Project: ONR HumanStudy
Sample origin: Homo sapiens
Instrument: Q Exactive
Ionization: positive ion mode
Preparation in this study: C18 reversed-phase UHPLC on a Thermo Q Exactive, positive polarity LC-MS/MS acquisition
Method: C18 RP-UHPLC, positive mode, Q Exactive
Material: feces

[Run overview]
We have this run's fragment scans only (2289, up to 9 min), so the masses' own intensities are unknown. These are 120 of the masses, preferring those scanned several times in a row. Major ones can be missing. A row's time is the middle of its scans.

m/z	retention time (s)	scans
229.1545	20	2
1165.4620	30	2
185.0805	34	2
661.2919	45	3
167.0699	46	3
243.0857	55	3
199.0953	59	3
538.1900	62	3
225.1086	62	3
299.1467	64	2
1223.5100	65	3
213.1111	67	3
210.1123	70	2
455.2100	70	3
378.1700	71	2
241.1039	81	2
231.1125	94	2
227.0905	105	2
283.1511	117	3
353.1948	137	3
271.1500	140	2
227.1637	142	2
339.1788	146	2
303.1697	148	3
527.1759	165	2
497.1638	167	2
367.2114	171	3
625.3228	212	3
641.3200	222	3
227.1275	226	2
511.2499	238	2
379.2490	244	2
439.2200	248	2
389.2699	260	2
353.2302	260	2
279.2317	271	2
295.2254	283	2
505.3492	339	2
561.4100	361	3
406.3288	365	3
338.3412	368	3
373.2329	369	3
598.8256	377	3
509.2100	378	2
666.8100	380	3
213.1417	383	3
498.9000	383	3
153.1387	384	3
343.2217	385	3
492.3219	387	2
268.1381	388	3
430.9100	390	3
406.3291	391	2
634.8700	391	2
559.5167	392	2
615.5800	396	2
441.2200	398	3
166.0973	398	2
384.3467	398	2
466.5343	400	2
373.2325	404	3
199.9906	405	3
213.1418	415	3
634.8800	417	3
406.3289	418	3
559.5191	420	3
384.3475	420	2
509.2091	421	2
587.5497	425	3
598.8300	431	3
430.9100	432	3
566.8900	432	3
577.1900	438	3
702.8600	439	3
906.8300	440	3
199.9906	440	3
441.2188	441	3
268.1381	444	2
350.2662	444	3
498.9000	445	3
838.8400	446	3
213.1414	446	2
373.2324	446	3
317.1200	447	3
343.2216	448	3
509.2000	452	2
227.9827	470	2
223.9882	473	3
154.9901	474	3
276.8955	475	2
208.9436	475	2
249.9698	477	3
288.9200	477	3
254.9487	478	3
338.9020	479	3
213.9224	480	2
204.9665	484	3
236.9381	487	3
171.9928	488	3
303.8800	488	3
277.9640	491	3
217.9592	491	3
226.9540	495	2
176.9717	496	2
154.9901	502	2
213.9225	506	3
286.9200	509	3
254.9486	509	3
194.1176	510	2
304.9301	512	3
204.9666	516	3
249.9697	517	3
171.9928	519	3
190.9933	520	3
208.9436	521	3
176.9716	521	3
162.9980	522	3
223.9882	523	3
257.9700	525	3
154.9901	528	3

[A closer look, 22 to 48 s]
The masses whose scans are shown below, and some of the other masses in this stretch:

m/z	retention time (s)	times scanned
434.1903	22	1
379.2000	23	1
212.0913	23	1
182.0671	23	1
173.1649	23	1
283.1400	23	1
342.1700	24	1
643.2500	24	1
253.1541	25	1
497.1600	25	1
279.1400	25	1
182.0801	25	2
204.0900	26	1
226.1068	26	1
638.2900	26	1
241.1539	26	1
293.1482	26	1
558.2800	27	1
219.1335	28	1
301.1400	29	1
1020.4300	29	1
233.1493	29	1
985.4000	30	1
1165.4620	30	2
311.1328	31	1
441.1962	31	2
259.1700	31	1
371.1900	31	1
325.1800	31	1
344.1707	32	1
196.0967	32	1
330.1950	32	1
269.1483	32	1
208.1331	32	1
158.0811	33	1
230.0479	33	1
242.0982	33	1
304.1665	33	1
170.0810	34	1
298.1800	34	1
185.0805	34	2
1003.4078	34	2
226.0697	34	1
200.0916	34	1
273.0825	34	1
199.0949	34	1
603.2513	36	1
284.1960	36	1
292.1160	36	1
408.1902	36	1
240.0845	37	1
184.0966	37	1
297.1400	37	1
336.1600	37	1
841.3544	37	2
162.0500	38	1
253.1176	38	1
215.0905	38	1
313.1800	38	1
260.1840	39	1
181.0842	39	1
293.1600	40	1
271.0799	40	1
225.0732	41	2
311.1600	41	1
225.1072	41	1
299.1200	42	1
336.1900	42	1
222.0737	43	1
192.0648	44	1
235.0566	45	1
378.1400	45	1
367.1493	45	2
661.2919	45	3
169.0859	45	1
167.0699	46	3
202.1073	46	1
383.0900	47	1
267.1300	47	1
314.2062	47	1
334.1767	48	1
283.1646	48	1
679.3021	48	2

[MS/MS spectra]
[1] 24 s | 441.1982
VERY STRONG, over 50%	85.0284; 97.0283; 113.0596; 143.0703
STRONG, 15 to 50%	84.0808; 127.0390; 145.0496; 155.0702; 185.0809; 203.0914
By mass alone: 85.0284 C4H5O2+, 84.0808 C5H10N+. Often a marker: 84.0808 (lysine or pipecolate immonium); isomers are possible. No confident formula. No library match.

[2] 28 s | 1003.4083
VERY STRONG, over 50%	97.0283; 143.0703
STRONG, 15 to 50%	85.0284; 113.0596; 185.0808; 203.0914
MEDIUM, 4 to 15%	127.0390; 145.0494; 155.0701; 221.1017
By mass alone: 85.0284 C4H5O2+. No confident formula. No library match.

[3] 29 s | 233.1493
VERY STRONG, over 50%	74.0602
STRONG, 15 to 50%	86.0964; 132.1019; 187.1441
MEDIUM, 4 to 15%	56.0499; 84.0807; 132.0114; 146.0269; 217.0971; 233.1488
C10H21N2O4+; most likely C10H20N2O4 as [M+H]+. No structure assigned. Likely class: Carboxylic acids and derivatives.
Annotated peaks: m/z 56.0499 C3H6N+; m/z 74.0602 C3H8NO+; m/z 84.0807 C5H10N+; m/z 86.0964 C5H12N+; m/z 132.1019 C6H14NO2+; m/z 187.1441 C9H19N2O2+; m/z 233.1488 C10H21N2O4+ (precursor)

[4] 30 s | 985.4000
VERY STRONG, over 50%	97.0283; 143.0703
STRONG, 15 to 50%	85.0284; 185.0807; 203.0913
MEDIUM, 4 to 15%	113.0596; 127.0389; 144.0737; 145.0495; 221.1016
By mass alone: 85.0284 C4H5O2+. No confident formula. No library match.

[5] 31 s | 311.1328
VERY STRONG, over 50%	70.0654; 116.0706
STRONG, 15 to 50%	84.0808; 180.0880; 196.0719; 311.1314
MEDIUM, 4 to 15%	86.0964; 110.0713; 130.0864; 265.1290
By mass alone: 116.0706 C5H10NO2+, 86.0964 C5H12N+, 84.0808 C5H10N+, 70.0654 C4H8N+. Often a marker: 84.0808 (lysine or pipecolate immonium), 70.0654 (proline immonium); isomers are possible. Tentative formulas, best first: C13H19N4O5+, score 0.17. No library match.

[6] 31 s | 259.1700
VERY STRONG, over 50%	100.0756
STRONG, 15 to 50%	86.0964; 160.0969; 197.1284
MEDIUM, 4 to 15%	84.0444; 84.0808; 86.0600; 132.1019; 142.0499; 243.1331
By mass alone: 86.0964 C5H12N+, 84.0808 C5H10N+. Often a marker: 86.0964 (leucine or isoleucine immonium); isomers are possible. No confident formula. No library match.

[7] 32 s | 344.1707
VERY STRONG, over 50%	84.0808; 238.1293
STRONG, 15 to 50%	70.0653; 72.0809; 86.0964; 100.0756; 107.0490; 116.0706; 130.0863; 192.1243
By mass alone: 116.0706 C5H10NO2+, 86.0964 C5H12N+, 84.0808 C5H10N+, 72.0809 C4H10N+, 70.0653 C4H8N+. Often a marker: 86.0964 (leucine or isoleucine immonium), 84.0808 (lysine or pipecolate immonium), 70.0653 (proline immonium); isomers are possible. No confident formula. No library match.

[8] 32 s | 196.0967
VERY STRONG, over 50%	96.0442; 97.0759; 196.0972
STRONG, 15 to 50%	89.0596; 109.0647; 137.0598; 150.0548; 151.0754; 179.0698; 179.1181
C10H14NO3+; most likely C10H13NO3 as [M+H]+. No structure assigned.
Chance of each structure for C10H13NO3 [M+H]+: 14% N-Acetyldopamine, CC(=O)NCCc1ccc(O)c(O)c1; 86% none of these
Annotated peaks: m/z 89.0596 C4H9O2+; m/z 96.0442 C5H6NO+; m/z 109.0647 C7H9O+; m/z 137.0598 C8H9O2+; m/z 150.0548 C8H8NO2+; m/z 151.0754 C9H11O2+; m/z 179.0698 C10H11O3+; m/z 196.0972 C10H14NO3+ (precursor)

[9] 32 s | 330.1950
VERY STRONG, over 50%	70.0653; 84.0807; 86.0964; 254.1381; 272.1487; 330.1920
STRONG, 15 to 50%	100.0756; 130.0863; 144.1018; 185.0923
By mass alone: 86.0964 C5H12N+, 84.0807 C5H10N+, 70.0653 C4H8N+. Often a marker: 86.0964 (leucine or isoleucine immonium), 84.0807 (lysine or pipecolate immonium), 70.0653 (proline immonium); isomers are possible. No confident formula. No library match.

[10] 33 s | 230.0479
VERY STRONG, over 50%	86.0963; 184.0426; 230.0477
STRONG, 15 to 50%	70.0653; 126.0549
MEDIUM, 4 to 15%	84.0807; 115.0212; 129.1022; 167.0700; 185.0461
Ion formula probably C9H12NO4S+. The call may need more than this one scan.
Annotated peaks: m/z 70.0653 C4H8N+; m/z 84.0807 C5H10N+; m/z 115.0212 C5H7OS+; m/z 126.0549 C6H8NO2+; m/z 167.0700 C9H11O3+; m/z 184.0426 C8H10NO2S+; m/z 230.0477 C9H12NO4S+ (precursor)

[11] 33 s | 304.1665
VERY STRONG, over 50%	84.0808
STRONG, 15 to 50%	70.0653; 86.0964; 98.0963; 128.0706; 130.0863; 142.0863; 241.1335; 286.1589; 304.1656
C16H22N3O3+; most likely C16H21N3O3 as [M+H]+. No structure assigned.
Annotated peaks: m/z 70.0653 C4H8N+; m/z 84.0808 C5H10N+; m/z 86.0964 C5H12N+; m/z 98.0963 C6H12N+; m/z 128.0706 C6H10NO2+; m/z 130.0863 C6H12NO2+; m/z 142.0863 C7H12NO2+; m/z 241.1335 C15H17N2O+; m/z 304.1656 C16H22N3O3+ (precursor)

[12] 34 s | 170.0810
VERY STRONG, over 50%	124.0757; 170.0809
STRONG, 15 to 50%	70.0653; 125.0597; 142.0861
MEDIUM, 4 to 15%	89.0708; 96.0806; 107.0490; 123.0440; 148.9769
The ion is C8H12NO3+.
Annotated peaks: m/z 70.0653 C4H8N+; m/z 96.0806 C6H10N+; m/z 107.0490 C7H7O+; m/z 123.0440 C7H7O2+; m/z 124.0757 C7H10NO+; m/z 125.0597 C7H9O2+; m/z 142.0861 C7H12NO2+; m/z 170.0809 C8H12NO3+ (precursor)

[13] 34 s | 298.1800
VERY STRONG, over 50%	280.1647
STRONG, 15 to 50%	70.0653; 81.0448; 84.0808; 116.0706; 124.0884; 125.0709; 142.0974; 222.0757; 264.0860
By mass alone: 116.0706 C5H10NO2+, 84.0808 C5H10N+, 81.0448 C4H5N2+, 70.0653 C4H8N+. Often a marker: 84.0808 (lysine or pipecolate immonium), 70.0653 (proline immonium); isomers are possible. No confident formula. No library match.

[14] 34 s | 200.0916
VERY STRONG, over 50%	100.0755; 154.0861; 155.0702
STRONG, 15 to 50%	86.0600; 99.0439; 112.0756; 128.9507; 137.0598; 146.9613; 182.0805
C9H14NO4+; most likely C9H13NO4 as [M+H]+. No structure assigned.
Annotated peaks: m/z 86.0600 C4H8NO+; m/z 99.0439 C5H7O2+; m/z 100.0755 C5H10NO+; m/z 112.0756 C6H10NO+; m/z 137.0598 C8H9O2+; m/z 154.0861 C8H12NO2+; m/z 155.0702 C8H11O3+; m/z 182.0805 C9H12NO3+

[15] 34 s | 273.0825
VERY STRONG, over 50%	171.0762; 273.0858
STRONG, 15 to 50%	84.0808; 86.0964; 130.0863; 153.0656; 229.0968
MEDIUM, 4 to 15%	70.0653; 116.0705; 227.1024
By mass alone: 171.0762 C7H11N2O3+, 116.0705 C5H10NO2+, 70.0653 C4H8N+. Often a marker: 70.0653 (proline immonium); isomers are possible. Tentative formulas, best first: C9H13N4O6+, score 0.46. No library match.

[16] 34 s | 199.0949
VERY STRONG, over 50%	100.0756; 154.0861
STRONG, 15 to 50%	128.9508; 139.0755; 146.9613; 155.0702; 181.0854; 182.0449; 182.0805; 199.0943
Losses from the precursor: H2O to 181.0854. No confident formula. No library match.

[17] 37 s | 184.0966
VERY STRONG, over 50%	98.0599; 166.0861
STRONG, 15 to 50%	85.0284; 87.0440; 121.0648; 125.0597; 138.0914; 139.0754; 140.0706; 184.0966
The ion is C9H14NO3+.
Annotated peaks: m/z 85.0284 C4H5O2+; m/z 87.0440 C4H7O2+; m/z 98.0599 C5H8NO+; m/z 121.0648 C8H9O+; m/z 125.0597 C7H9O2+; m/z 138.0914 C8H12NO+; m/z 139.0754 C8H11O2+; m/z 140.0706 C7H10NO2+; m/z 166.0861 C9H12NO2+; m/z 184.0966 C9H14NO3+ (precursor)

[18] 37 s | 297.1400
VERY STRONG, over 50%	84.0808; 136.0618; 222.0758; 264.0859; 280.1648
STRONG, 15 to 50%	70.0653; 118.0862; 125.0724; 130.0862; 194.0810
By mass alone: 84.0808 C5H10N+, 70.0653 C4H8N+. Often a marker: 84.0808 (lysine or pipecolate immonium), 70.0653 (proline immonium); isomers are possible. No confident formula. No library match.

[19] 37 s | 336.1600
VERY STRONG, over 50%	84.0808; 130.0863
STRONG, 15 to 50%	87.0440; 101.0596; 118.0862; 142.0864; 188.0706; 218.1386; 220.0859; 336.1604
By mass alone: 118.0862 C5H12NO2+, 87.0440 C4H7O2+, 84.0808 C5H10N+. Often a marker: 84.0808 (lysine or pipecolate immonium); isomers are possible. No confident formula. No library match.

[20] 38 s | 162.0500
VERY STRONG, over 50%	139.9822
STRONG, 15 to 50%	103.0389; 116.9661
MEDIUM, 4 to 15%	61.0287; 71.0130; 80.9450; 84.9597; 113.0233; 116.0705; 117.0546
By mass alone: 61.0287 C2H5O2+. No confident formula. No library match.

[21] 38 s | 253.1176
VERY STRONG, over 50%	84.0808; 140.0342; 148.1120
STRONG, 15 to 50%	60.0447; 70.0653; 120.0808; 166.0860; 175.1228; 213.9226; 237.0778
C12H17N2O4+; most likely C12H16N2O4 as [M+H]+. No structure assigned.
Chance of each structure for C12H16N2O4 [M+H]+: 13% Ser-phe, NC(CO)C(=O)NC(Cc1ccccc1)C(=O)O; 87% none of these
Annotated peaks: m/z 60.0447 C2H6NO+; m/z 70.0653 C4H8N+; m/z 84.0808 C5H10N+; m/z 120.0808 C8H10N+; m/z 140.0342 C6H6NO3+; m/z 148.1120 C10H14N+; m/z 166.0860 C9H12NO2+; m/z 175.1228 C11H15N2+

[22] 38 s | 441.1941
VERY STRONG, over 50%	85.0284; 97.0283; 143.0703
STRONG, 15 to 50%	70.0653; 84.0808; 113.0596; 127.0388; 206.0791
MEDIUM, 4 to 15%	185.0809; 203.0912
By mass alone: 85.0284 C4H5O2+, 84.0808 C5H10N+, 70.0653 C4H8N+. Often a marker: 84.0808 (lysine or pipecolate immonium), 70.0653 (proline immonium); isomers are possible. No confident formula. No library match.

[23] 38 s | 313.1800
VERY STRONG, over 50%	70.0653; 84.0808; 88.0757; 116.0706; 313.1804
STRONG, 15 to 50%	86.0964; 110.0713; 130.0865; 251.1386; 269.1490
By mass alone: 88.0757 C4H10NO+, 86.0964 C5H12N+, 84.0808 C5H10N+, 70.0653 C4H8N+. Often a marker: 86.0964 (leucine or isoleucine immonium), 84.0808 (lysine or pipecolate immonium), 70.0653 (proline immonium); isomers are possible. No confident formula. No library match.

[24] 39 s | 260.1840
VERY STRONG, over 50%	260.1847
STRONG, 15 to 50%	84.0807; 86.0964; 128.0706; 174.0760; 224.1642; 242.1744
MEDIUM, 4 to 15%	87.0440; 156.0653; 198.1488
Ion formula probably C13H26NO4+. A better scan would help confirm this.
Annotated peaks: m/z 84.0807 C5H10N+; m/z 86.0964 C5H12N+; m/z 87.0440 C4H7O2+; m/z 128.0706 C6H10NO2+; m/z 174.0760 C7H12NO4+; m/z 198.1488 C11H20NO2+; m/z 224.1642 C13H22NO2+; m/z 242.1744 C13H24NO3+; m/z 260.1847 C13H26NO4+ (precursor)

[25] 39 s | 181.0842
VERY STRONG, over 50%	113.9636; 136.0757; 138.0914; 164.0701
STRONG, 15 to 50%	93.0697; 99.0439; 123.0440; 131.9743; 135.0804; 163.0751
Ion formula probably C8H14NaO3+. The call may need more than this one scan. Some main peaks are unassigned, so the spectrum may be mixed.

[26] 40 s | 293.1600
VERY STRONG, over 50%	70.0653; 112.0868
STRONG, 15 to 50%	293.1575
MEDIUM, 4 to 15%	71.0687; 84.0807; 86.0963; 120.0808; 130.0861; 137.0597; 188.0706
Ion formula probably C14H21N4O3+.
Annotated peaks: m/z 70.0653 C4H8N+; m/z 84.0807 C5H10N+; m/z 86.0963 C5H12N+; m/z 112.0868 C5H10N3+; m/z 120.0808 C8H10N+; m/z 130.0861 C6H12NO2+; m/z 137.0597 C8H9O2+; m/z 188.0706 C11H10NO2+; m/z 293.1575 C14H21N4O3+ (precursor)

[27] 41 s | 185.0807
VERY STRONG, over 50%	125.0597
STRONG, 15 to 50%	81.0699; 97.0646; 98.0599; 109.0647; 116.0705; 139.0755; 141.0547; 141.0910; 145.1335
Losses from the precursor: CO2 to 141.0910, CH2O2 to 139.0755, C2H4O2 to 125.0597. By mass alone: 116.0705 C5H10NO2+, 81.0699 C6H9+. No confident formula. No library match.

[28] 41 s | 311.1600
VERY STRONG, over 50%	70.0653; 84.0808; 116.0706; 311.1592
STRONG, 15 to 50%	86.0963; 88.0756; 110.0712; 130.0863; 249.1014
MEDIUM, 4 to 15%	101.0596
Ion formula probably C15H23N2O5+.
Annotated peaks: m/z 70.0653 C4H8N+; m/z 84.0808 C5H10N+; m/z 86.0963 C5H12N+; m/z 88.0756 C4H10NO+; m/z 101.0596 C5H9O2+; m/z 116.0706 C5H10NO2+; m/z 130.0863 C6H12NO2+; m/z 311.1592 C15H23N2O5+ (precursor)

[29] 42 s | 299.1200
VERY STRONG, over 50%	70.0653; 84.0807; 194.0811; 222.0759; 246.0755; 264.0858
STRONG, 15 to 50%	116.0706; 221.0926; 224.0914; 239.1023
Reads as calcium adduct ion (CaC10H27O5S+).

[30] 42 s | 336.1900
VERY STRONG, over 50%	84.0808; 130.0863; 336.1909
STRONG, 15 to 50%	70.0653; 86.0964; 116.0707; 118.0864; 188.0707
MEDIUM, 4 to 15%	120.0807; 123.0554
Ion formula probably C17H26N3O4+. A better scan would help confirm this.
Annotated peaks: m/z 70.0653 C4H8N+; m/z 84.0808 C5H10N+; m/z 86.0964 C5H12N+; m/z 116.0707 C5H10NO2+; m/z 118.0864 C5H12NO2+; m/z 120.0807 C8H10N+; m/z 123.0554 C6H7N2O+; m/z 130.0863 C6H12NO2+; m/z 188.0707 C11H10NO2+; m/z 336.1909 C17H26N3O4+ (precursor)

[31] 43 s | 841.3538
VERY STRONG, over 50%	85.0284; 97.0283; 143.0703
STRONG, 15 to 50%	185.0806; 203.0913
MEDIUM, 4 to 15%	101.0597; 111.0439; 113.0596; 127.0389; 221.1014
By mass alone: 85.0284 C4H5O2+. No confident formula. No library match.

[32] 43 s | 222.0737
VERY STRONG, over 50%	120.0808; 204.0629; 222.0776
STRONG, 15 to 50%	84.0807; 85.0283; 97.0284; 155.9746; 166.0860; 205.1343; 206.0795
Losses from the precursor: H2O to 204.0629. By mass alone: 120.0808 C8H10N+, 85.0283 C4H5O2+, 84.0807 C5H10N+. Often a marker: 120.0808 (phenylalanine immonium), 84.0807 (lysine or pipecolate immonium); isomers are possible. Tentative formulas, best first: C9H13NNaO4+, score 0.18. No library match.

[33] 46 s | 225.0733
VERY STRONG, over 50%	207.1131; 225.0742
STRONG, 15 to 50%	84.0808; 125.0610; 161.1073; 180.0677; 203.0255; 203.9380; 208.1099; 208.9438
No confident formula. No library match.

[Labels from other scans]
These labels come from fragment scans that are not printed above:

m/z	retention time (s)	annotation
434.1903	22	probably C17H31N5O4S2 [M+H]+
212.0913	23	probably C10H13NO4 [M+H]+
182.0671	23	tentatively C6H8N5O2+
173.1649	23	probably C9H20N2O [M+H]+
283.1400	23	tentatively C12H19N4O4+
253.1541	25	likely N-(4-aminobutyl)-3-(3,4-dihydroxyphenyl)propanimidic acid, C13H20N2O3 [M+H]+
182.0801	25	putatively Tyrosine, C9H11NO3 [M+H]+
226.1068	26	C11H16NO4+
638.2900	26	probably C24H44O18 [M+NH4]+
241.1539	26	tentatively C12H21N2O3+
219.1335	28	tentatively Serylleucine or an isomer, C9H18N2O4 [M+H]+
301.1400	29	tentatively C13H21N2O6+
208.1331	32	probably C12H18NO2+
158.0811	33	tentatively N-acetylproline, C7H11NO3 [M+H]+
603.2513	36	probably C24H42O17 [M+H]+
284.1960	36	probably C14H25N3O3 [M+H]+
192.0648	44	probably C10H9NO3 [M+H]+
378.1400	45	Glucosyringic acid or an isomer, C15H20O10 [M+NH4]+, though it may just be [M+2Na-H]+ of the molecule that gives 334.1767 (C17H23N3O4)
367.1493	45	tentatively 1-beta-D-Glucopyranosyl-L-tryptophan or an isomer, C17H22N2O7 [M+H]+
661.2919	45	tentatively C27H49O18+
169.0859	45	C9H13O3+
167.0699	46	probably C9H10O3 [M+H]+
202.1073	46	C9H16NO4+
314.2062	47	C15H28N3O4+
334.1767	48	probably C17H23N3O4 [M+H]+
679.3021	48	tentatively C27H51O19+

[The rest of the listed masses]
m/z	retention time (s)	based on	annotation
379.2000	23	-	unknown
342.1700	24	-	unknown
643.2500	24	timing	probably [M+Na]+ of the molecule that gives 638.2900 (C24H44O18)
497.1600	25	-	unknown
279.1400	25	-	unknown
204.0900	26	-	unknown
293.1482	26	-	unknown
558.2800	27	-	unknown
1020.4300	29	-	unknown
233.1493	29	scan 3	probably C10H20N2O4 [M+H]+
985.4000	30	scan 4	unknown
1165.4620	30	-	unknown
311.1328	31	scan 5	unknown
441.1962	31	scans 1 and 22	unknown
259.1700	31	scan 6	unknown
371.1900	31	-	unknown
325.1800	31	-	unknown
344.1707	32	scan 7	unknown
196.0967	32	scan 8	probably C10H13NO3 [M+H]+
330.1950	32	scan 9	unknown
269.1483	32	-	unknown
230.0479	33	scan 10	tentatively C9H12NO4S+
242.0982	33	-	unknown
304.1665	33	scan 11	probably C16H21N3O3 [M+H]+
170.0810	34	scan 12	C8H12NO3+
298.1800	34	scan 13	unknown
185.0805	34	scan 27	unknown
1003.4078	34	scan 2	unknown
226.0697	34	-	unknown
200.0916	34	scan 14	probably C9H13NO4 [M+H]+
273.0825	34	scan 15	unknown
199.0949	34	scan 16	unknown
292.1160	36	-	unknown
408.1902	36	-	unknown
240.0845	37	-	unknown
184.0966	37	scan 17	C9H14NO3+
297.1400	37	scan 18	unknown
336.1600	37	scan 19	unknown
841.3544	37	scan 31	unknown
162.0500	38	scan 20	unknown
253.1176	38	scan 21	probably C12H16N2O4 [M+H]+
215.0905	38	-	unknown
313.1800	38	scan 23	unknown
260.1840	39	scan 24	tentatively C13H26NO4+
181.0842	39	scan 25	tentatively C8H14NaO3+ (the spectrum may be mixed)
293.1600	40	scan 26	tentatively C14H21N4O3+
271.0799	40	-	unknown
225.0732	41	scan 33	unknown
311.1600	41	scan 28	tentatively C15H23N2O5+
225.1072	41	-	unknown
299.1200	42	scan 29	probably a calcium adduct ion
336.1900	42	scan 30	tentatively C17H26N3O4+
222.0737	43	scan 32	unknown
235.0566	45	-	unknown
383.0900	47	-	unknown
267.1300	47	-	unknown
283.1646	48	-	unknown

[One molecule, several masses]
- At 26 s, 2 masses probably come from one molecule, C24H44O18: 638.2900 [M+NH4]+ and 643.2500 [M+Na]+.